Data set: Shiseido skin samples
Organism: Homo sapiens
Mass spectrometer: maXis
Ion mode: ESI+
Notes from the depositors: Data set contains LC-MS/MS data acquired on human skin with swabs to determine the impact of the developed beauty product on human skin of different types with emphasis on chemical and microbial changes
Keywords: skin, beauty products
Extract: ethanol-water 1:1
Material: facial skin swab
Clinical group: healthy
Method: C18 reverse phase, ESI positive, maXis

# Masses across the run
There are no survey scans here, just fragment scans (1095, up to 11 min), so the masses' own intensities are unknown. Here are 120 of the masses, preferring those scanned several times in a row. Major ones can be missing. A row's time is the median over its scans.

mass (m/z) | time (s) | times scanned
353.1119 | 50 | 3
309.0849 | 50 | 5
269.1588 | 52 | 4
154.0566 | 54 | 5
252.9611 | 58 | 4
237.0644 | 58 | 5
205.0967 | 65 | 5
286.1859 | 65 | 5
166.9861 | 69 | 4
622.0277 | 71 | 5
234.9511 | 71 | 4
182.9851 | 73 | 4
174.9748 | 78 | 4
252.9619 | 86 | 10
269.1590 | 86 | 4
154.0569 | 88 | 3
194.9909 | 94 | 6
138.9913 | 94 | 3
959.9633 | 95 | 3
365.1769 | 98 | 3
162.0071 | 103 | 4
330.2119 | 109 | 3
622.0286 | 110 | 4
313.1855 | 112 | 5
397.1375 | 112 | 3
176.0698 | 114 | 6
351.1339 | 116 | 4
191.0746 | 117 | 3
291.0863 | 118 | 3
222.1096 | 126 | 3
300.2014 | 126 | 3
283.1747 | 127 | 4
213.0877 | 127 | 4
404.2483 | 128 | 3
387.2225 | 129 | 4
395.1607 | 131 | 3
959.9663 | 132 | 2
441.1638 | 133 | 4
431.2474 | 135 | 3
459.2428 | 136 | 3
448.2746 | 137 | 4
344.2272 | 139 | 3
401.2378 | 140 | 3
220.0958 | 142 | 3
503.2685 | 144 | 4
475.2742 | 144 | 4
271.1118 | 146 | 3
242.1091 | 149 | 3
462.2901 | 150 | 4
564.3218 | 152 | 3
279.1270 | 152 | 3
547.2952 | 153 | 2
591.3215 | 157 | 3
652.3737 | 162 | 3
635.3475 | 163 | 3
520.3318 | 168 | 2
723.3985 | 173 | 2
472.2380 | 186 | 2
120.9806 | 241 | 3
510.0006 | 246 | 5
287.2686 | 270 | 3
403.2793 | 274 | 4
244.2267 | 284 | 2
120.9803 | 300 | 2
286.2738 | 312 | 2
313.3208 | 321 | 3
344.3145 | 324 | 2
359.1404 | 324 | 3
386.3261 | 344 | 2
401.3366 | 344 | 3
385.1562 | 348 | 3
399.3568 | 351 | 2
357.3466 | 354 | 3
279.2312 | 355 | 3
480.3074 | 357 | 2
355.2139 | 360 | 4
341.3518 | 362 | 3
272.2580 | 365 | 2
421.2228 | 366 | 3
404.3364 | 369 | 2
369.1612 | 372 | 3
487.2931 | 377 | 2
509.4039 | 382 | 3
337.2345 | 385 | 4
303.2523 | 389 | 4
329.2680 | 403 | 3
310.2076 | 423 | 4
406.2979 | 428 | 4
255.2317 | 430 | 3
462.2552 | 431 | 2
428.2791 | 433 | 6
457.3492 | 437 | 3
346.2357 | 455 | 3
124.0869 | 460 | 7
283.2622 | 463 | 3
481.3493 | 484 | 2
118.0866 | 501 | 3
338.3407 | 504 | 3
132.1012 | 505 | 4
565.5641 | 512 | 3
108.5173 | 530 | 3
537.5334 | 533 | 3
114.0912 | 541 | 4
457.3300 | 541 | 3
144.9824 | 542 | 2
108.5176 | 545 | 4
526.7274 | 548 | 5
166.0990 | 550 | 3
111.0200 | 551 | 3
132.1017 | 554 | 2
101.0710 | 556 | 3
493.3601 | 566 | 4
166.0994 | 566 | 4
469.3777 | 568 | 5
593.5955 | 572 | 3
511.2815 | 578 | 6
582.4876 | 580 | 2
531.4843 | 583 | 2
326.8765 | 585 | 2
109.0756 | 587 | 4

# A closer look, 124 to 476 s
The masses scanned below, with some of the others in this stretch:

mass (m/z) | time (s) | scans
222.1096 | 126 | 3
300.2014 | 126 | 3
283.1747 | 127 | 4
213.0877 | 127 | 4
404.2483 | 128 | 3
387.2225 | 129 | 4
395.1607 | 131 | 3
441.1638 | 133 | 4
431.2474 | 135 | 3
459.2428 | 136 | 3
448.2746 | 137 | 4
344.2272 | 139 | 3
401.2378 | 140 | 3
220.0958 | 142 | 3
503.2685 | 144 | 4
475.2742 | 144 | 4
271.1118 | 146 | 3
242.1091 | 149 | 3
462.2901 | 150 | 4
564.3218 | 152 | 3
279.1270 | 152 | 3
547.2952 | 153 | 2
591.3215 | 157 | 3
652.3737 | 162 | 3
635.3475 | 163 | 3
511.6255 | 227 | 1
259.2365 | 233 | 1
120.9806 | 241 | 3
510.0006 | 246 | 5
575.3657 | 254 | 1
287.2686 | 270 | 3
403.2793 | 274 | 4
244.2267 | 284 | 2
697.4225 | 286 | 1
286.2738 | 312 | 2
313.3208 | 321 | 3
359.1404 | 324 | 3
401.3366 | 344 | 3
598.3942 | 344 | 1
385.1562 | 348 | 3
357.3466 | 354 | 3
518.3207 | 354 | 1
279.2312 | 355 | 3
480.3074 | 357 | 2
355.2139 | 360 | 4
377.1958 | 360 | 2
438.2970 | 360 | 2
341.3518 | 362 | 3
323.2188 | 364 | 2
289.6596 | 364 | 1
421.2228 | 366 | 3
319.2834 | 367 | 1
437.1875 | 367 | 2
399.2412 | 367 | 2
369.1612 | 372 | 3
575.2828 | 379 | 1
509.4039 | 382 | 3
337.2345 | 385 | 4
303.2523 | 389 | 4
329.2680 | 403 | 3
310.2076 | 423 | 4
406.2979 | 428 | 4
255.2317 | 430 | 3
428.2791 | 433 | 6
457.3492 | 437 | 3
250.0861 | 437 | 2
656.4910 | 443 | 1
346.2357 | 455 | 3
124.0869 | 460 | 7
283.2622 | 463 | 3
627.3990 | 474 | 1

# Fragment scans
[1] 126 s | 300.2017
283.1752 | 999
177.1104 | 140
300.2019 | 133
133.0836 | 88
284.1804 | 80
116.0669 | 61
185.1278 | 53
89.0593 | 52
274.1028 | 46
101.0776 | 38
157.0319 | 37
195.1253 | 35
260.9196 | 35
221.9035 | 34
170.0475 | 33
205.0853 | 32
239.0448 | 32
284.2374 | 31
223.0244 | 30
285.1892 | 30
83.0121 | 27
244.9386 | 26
Composition C12H30NO7+; not identified further. This ion alone may not settle the call.
Peak formulas, by exact mass: 300.2019 C12H30NO7+ precursor | 283.1752 C12H27O7+ loss of NH3 | 89.0593 C4H9O2+

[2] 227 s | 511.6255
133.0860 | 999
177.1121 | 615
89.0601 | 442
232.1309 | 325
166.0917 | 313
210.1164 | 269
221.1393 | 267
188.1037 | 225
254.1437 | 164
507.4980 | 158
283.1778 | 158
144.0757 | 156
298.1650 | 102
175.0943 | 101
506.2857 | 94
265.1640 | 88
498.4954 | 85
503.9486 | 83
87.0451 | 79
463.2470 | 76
Small ions: 89.0601 C4H9O2+, 87.0451 C4H7O2+. Often a marker: 89.0601 (polyethylene glycol unit); isomers are possible. No confident formula. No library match.

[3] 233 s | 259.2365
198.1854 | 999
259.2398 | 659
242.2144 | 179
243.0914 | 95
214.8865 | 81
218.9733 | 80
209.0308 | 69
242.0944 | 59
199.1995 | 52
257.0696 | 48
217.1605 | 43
Likely formula C14H30N2O2 ([M+H]+, ion C14H31N2O2+). A better scan would help confirm this.
Ranked candidates for C14H30N2O2 [M+H]+: N-[2-(2-hydroxyethylamino)ethyl]decanamide, CCCCCCCCCC(=O)NCCNCCO, p=34% | something else, p=66%
Peak formulas, by exact mass: 259.2398 C14H31N2O2+ precursor | 242.2144 C14H28NO2+ loss of NH3 | 198.1854 C12H24NO+ loss of C2H7NO

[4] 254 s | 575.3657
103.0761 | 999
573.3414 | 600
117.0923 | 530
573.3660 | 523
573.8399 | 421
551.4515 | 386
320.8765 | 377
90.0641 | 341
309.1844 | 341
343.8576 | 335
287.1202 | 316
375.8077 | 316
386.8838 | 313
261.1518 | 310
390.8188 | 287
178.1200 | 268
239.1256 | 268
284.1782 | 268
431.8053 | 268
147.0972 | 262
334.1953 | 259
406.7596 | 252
No confident formula. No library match.

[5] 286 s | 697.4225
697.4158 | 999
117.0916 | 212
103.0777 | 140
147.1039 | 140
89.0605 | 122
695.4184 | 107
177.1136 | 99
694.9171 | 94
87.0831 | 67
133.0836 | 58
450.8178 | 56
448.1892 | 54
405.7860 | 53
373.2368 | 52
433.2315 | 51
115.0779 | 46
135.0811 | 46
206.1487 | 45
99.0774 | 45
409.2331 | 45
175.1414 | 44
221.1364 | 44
Small ions: 89.0605 C4H9O2+. Often a marker: 89.0605 (polyethylene glycol unit); isomers are possible. No confident formula. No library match.

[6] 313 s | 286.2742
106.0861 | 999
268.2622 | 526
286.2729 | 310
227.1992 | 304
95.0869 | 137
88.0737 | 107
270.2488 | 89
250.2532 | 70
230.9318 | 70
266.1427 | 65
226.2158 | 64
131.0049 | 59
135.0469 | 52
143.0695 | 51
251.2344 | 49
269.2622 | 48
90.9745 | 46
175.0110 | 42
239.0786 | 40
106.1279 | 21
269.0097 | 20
Composition C17H36NO2+; not identified further.
Ranked candidates for C17H35NO2 [M+H]+: 2-[2-hydroxyethyl(tridec-1-enyl)amino]ethanol, CCCCCCCCCCCC=CN(CCO)CCO, p=23% | something else, p=77%
Peak formulas, by exact mass: 286.2729 C17H36NO2+ precursor | 268.2622 C17H34NO+ loss of H2O | 251.2344 C17H31O+ loss of H2O + NH3 | 250.2532 C17H32N+ loss of 2 H2O | 227.1992 C14H27O2+ loss of C3H9N | 226.2158 C14H28NO+ loss of C3H8O | 106.0861 C4H12NO2+ | 95.0869 C7H11+

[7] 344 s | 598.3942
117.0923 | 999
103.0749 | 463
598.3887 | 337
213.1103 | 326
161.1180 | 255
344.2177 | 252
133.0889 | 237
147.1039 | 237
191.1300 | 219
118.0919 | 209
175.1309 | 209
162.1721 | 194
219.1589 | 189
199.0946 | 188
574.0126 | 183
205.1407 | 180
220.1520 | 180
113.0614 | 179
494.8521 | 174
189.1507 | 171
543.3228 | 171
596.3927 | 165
Small ions: 162.1721 C6H20N5+, 113.0614 C6H9O2+. No confident formula. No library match.

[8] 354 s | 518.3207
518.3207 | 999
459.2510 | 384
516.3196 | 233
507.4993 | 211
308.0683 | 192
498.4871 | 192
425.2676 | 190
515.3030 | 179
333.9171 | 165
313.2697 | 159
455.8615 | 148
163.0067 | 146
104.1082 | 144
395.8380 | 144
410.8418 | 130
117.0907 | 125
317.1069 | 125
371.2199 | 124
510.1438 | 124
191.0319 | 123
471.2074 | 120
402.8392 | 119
Best ion formula, uncertain: C24H50NNaO7P+. This ion alone may not settle the call.

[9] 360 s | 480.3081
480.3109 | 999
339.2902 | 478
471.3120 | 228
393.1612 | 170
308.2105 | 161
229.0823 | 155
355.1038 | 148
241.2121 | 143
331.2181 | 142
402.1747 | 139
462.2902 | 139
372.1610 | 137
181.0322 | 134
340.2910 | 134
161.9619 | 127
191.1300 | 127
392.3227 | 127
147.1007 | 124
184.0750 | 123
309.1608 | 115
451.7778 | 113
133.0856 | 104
Best ion formula, uncertain: C23H47NO7P+.

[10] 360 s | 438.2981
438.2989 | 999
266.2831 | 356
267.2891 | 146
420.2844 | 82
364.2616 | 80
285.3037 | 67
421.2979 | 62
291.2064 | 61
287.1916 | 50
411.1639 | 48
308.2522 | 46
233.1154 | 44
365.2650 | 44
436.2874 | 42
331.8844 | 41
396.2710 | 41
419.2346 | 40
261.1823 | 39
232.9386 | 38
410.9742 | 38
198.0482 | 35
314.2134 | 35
Composition C21H45NO6P+; not identified further.
Ranked candidates for C21H44NO6P [M+H]+: CCCCCCCCCCCCCCCC(O)C(COP(=O)(O)OC)NC(C)=O, p=12% | something else, p=88%
Peak formulas, by exact mass: 438.2989 C21H45NO6P+ precursor | 420.2844 C21H43NO5P+ loss of H2O | 364.2616 C18H39NO4P+ loss of C3H6O2 | 291.2064 C15H32O3P+ | 266.2831 C18H36N+ | 233.1154 C14H17O3+

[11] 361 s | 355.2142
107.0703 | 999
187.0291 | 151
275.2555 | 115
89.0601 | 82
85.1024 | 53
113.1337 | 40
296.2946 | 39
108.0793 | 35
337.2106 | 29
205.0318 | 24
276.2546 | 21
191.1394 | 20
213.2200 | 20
Likely 2-(2-dodecoxyethoxy)ethyl hydrogen sulfate, CCCCCCCCCCCCOCCOCCOS(=O)(=O)O or a close isomer (C16H34O6S, [M+H]+). Likely class: Organic sulfuric acids and derivatives.
Peak formulas, by exact mass: 275.2555 C16H35O3+ loss of SO3 | 187.0291 C4H11O6S+ | 107.0703 C4H11O3+ | 89.0601 C4H9O2+ | 85.1024 C6H13+

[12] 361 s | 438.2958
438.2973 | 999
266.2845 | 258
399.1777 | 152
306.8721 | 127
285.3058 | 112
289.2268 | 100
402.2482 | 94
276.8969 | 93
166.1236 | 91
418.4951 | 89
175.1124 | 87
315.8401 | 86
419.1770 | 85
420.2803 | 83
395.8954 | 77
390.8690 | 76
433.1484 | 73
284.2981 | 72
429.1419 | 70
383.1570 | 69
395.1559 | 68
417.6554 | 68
Composition C21H45NO6P+; not identified further. A better scan would help confirm this.

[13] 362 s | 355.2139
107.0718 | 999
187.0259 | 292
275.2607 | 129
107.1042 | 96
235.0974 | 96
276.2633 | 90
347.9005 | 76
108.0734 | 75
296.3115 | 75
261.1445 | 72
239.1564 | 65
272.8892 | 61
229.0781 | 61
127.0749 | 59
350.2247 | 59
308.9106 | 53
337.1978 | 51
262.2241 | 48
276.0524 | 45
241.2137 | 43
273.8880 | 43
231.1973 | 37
Likely formula C16H34O6S ([M+H]+, ion C16H35O6S+). This ion alone may not settle the call.
Peak formulas, by exact mass: 275.2607 C16H35O3+ loss of SO3 | 241.2137 C15H29O2+ | 127.0749 C7H11O2+ | 107.0718 C4H11O3+

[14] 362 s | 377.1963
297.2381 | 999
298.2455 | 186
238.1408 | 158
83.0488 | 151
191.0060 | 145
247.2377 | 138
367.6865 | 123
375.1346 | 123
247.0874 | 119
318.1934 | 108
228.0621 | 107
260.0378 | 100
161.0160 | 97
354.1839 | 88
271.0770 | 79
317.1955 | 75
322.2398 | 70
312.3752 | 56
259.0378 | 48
Elutes with scan 11, and the two masses fit one molecule, C16H34O6S, as [M+H]+ there and [M+Na]+ here. So this ion is probably C16H34NaO6S+.
Ranked candidates for C16H34O6S [M+Na]+: 2-(2-dodecoxyethoxy)ethyl hydrogen sulfate, CCCCCCCCCCCCOCCOCCOS(=O)(=O)O, p=32% | something else, p=68%
Peak formulas, by exact mass: 317.1955 C14H30NaO6+ loss of C2H4S | 297.2381 C16H34NaO3+ loss of SO3 | 83.0488 C5H7O+

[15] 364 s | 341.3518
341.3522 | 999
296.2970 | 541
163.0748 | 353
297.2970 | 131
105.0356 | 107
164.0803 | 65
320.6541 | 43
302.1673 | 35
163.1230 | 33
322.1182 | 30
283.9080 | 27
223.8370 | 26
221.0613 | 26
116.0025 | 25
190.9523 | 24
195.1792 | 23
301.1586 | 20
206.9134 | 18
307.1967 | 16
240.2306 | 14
Likely formula C21H44N2O ([M+H]+, ion C21H45N2O+).

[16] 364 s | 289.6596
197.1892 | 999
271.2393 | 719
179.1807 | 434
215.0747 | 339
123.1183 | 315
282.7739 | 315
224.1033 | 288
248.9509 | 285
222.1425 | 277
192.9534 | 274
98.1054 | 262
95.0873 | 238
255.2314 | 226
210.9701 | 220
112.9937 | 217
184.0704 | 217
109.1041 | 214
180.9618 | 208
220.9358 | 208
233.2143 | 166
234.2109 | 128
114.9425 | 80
No confident formula. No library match.

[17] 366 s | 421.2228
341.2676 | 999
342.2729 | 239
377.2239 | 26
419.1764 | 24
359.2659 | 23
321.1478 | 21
Likely 2-[2-(2-dodecoxyethoxy)ethoxy]ethyl hydrogen sulfate, CCCCCCCCCCCCOCCOCCOCCOS(=O)(=O)O or a close isomer (C18H38O7S, [M+Na]+).
Peak formulas, by exact mass: 341.2676 C18H38NaO4+ loss of SO3

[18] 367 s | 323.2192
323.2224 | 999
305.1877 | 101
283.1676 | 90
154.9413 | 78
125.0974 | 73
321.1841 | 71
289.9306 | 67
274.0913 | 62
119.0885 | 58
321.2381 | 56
Best ion formula, uncertain: C17H32NaO4+. This ion alone may not settle the call.

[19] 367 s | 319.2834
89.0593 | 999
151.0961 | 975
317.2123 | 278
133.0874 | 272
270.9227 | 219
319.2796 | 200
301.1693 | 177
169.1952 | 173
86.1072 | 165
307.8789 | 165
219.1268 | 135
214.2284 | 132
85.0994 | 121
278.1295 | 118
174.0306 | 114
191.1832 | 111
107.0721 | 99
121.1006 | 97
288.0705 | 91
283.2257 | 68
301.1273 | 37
Likely formula C18H38O4 ([M+H]+, ion C18H39O4+). Likely class: Organooxygen compounds.
Ranked candidates for C18H38O4 [M+H]+: Triethylene Glycol Monododecyl Ether, CCCCCCCCCCCCOCCOCCOCCO, p=36% | 2-[2-[2-(2-methylundecoxy)ethoxy]ethoxy]ethanol, CCCCCCCCCC(C)COCCOCCOCCO, p=3% | something else, p=61%
Peak formulas, by exact mass: 169.1952 C12H25+ | 151.0961 C6H15O4+ | 121.1006 C9H13+ | 107.0721 C4H11O3+ | 85.0994 C6H13+

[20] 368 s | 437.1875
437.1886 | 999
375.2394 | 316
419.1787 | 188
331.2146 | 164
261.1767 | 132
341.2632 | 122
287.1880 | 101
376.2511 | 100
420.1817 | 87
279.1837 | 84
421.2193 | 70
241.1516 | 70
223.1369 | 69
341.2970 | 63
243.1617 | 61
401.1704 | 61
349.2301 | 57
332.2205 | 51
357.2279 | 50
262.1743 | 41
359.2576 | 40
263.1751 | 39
Mass differences fit H2O to 419.1787. Formula candidates: C19H35O7P2+ 0.24. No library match.

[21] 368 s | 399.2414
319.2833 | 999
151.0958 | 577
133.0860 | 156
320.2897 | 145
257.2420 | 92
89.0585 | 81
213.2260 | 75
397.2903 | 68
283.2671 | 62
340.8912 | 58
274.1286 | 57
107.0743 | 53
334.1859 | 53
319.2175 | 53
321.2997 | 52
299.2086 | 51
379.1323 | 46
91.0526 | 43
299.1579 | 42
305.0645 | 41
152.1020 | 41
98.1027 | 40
Comes out with scan 17, and together they fit one molecule, C18H38O7S, as [M+Na]+ there and [M+H]+ here. [M+H]+ of C18H38O7S; a weak lead is 2-[2-(2-dodecoxyethoxy)ethoxy]ethyl hydrogen sulfate, CCCCCCCCCCCCOCCOCCOCCOS(=O)(=O)O or something close to it. Likely class: Organic sulfuric acids and derivatives. A better scan would help confirm this.
Peak formulas, by exact mass: 319.2833 C18H39O4+ loss of SO3 | 151.0958 C6H15O4+ | 133.0860 C6H13O3+ | 91.0526 C7H7+ | 89.0585 C4H9O2+

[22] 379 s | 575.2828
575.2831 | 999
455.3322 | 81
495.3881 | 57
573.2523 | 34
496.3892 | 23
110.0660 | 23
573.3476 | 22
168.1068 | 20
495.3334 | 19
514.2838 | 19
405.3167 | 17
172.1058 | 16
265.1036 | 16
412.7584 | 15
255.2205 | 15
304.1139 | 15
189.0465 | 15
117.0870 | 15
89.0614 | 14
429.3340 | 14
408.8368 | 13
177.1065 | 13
Small ions: 89.0614 C4H9O2+. Often a marker: 89.0614 (polyethylene glycol unit); isomers are possible. No confident formula. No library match.

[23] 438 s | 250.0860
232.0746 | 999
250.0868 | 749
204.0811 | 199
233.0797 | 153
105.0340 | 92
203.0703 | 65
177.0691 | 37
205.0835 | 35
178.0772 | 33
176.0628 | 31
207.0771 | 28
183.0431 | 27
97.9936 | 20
Composition C16H12NO2+; not identified further. Possibly formed in the source.
Peak formulas, by exact mass: 250.0868 C16H12NO2+ precursor | 232.0746 C16H10NO+ loss of H2O | 204.0811 C15H10N+ loss of CH2O2 | 105.0340 C7H5O+

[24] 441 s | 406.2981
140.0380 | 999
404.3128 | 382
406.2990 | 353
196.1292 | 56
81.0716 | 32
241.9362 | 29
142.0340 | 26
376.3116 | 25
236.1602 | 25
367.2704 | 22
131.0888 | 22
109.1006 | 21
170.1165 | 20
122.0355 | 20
Likely formula C21H43NO4S ([M+H]+, ion C21H44NO4S+). Likely class: Fatty Acyls.
Peak formulas, by exact mass: 406.2990 C21H44NO4S+ precursor | 140.0380 C3H10NO3S+

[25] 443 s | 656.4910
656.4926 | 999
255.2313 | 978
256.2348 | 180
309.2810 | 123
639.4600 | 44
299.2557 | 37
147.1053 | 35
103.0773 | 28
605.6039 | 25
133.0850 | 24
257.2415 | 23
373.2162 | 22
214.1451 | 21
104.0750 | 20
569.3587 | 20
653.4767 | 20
Likely formula C33H66O11 ([M+NH4]+, ion C33H70NO11+).
Ranked candidates for C33H66O11 [M+NH4]+: CCCCCCCCCCCCCC(=O)OCCOCCOCCOCCOCCOCCOCCOCCOCCOC (in silico), p=21% | something else, p=79%
Peak formulas, by exact mass: 656.4926 C33H70NO11+ precursor | 309.2810 C20H37O2+ | 255.2313 C16H31O2+

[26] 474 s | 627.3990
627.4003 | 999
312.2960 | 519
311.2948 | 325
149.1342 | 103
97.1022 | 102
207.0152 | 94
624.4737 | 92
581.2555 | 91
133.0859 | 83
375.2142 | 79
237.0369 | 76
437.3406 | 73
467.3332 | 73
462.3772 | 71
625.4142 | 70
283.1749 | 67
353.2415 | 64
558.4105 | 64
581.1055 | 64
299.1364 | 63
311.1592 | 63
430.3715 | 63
Small ions: 149.1342 C11H17+, 97.1022 C7H13+. No confident formula. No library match.

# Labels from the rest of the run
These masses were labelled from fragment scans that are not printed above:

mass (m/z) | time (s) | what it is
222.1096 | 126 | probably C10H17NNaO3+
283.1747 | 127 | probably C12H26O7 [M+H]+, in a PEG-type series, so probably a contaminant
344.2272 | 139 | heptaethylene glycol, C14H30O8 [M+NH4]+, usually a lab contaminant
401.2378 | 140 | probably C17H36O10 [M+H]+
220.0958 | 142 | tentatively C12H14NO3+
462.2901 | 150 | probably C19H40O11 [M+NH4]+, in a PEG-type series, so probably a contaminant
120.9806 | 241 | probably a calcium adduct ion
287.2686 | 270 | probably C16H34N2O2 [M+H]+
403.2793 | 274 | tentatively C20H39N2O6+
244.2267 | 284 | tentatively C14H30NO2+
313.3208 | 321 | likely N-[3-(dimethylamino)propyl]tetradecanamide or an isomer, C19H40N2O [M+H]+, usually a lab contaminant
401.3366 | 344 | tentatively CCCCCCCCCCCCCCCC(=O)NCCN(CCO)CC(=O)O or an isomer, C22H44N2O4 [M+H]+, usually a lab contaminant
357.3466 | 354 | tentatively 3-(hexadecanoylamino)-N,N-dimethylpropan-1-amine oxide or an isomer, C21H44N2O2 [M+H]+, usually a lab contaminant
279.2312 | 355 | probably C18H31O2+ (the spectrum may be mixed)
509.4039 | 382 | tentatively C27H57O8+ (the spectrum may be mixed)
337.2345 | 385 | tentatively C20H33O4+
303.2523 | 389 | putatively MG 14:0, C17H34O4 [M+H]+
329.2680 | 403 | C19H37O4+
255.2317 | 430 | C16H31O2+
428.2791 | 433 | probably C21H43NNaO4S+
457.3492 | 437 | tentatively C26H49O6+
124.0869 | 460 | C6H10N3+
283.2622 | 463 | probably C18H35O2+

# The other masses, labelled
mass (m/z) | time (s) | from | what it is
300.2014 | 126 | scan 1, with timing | probably [M+NH4]+ of the molecule that gives 283.1747 (C12H26O7), in a PEG-type series, so probably a contaminant
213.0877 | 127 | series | likely a PEG-type polymer or detergent, in a series 44.026 Da apart in neutral mass
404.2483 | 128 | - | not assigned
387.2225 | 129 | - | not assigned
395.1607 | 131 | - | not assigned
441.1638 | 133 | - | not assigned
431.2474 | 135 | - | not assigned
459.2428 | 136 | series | likely a PEG-type polymer or detergent, in a series 44.026 Da apart in neutral mass
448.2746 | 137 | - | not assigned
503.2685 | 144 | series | likely a PEG-type polymer or detergent, in a series 44.026 Da apart in neutral mass
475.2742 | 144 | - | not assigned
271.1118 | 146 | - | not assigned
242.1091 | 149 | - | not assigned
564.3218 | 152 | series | likely a PEG-type polymer or detergent, in a series 44.026 Da apart in neutral mass
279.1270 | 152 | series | likely a PEG-type polymer or detergent, in a series 44.026 Da apart in neutral mass
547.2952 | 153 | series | likely a PEG-type polymer or detergent, in a series 44.026 Da apart in neutral mass
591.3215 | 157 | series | likely a PEG-type polymer or detergent, in a series 44.026 Da apart in neutral mass
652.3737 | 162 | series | likely a PEG-type polymer or detergent, in a series 44.026 Da apart in neutral mass
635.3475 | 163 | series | likely a PEG-type polymer or detergent, in a series 44.026 Da apart in neutral mass
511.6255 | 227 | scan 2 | not assigned
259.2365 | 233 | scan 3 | probably C14H30N2O2 [M+H]+
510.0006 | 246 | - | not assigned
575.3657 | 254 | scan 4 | not assigned
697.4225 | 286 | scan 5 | not assigned
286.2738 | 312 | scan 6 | C17H36NO2+
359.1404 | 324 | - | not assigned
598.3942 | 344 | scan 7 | not assigned
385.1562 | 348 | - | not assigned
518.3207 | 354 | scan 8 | tentatively C24H50NNaO7P+
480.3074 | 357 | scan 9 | tentatively C23H47NO7P+
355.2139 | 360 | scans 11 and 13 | likely 2-(2-dodecoxyethoxy)ethyl hydrogen sulfate or an isomer, C16H34O6S [M+H]+, usually a lab contaminant
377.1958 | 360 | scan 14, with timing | probably [M+Na]+ of the molecule that gives 355.2139 (likely 2-(2-dodecoxyethoxy)ethyl hydrogen sulfate or an isomer), usually a lab contaminant
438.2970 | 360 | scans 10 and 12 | C21H45NO6P+
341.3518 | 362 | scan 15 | probably C21H44N2O [M+H]+
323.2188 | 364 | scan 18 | tentatively C17H32NaO4+
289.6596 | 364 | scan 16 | not assigned
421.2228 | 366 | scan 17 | likely 2-[2-(2-dodecoxyethoxy)ethoxy]ethyl hydrogen sulfate or an isomer, C18H38O7S [M+Na]+, usually a lab contaminant
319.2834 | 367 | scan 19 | probably C18H38O4 [M+H]+
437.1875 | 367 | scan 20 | not assigned
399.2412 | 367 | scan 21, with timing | probably [M+H]+ of the molecule that gives 421.2228 (C18H38O7S), usually a lab contaminant
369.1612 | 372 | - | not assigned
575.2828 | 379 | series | likely a PEG-type polymer or detergent, in a series 44.026 Da apart in neutral mass
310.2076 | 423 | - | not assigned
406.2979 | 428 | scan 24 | probably C21H43NO4S [M+H]+
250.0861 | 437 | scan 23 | C16H12NO2+
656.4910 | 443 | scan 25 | probably C33H66O11 [M+NH4]+
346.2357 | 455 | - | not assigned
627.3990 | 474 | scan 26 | not assigned

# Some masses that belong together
- At 127 s, 2 masses probably come from one molecule, C12H26O7, in a PEG-type series, so probably a contaminant: 283.1747 [M+H]+ and 300.2014 [M+NH4]+.
- At 360 s, 2 masses probably come from one molecule, likely 2-(2-dodecoxyethoxy)ethyl hydrogen sulfate or an isomer (C16H34O6S), usually a lab contaminant: 355.2139 [M+H]+ and 377.1958 [M+Na]+.
- At 366 s, 2 masses probably come from one molecule, likely 2-[2-(2-dodecoxyethoxy)ethoxy]ethyl hydrogen sulfate or an isomer (C18H38O7S), usually a lab contaminant: 421.2228 [M+Na]+ and 399.2412 [M+H]+.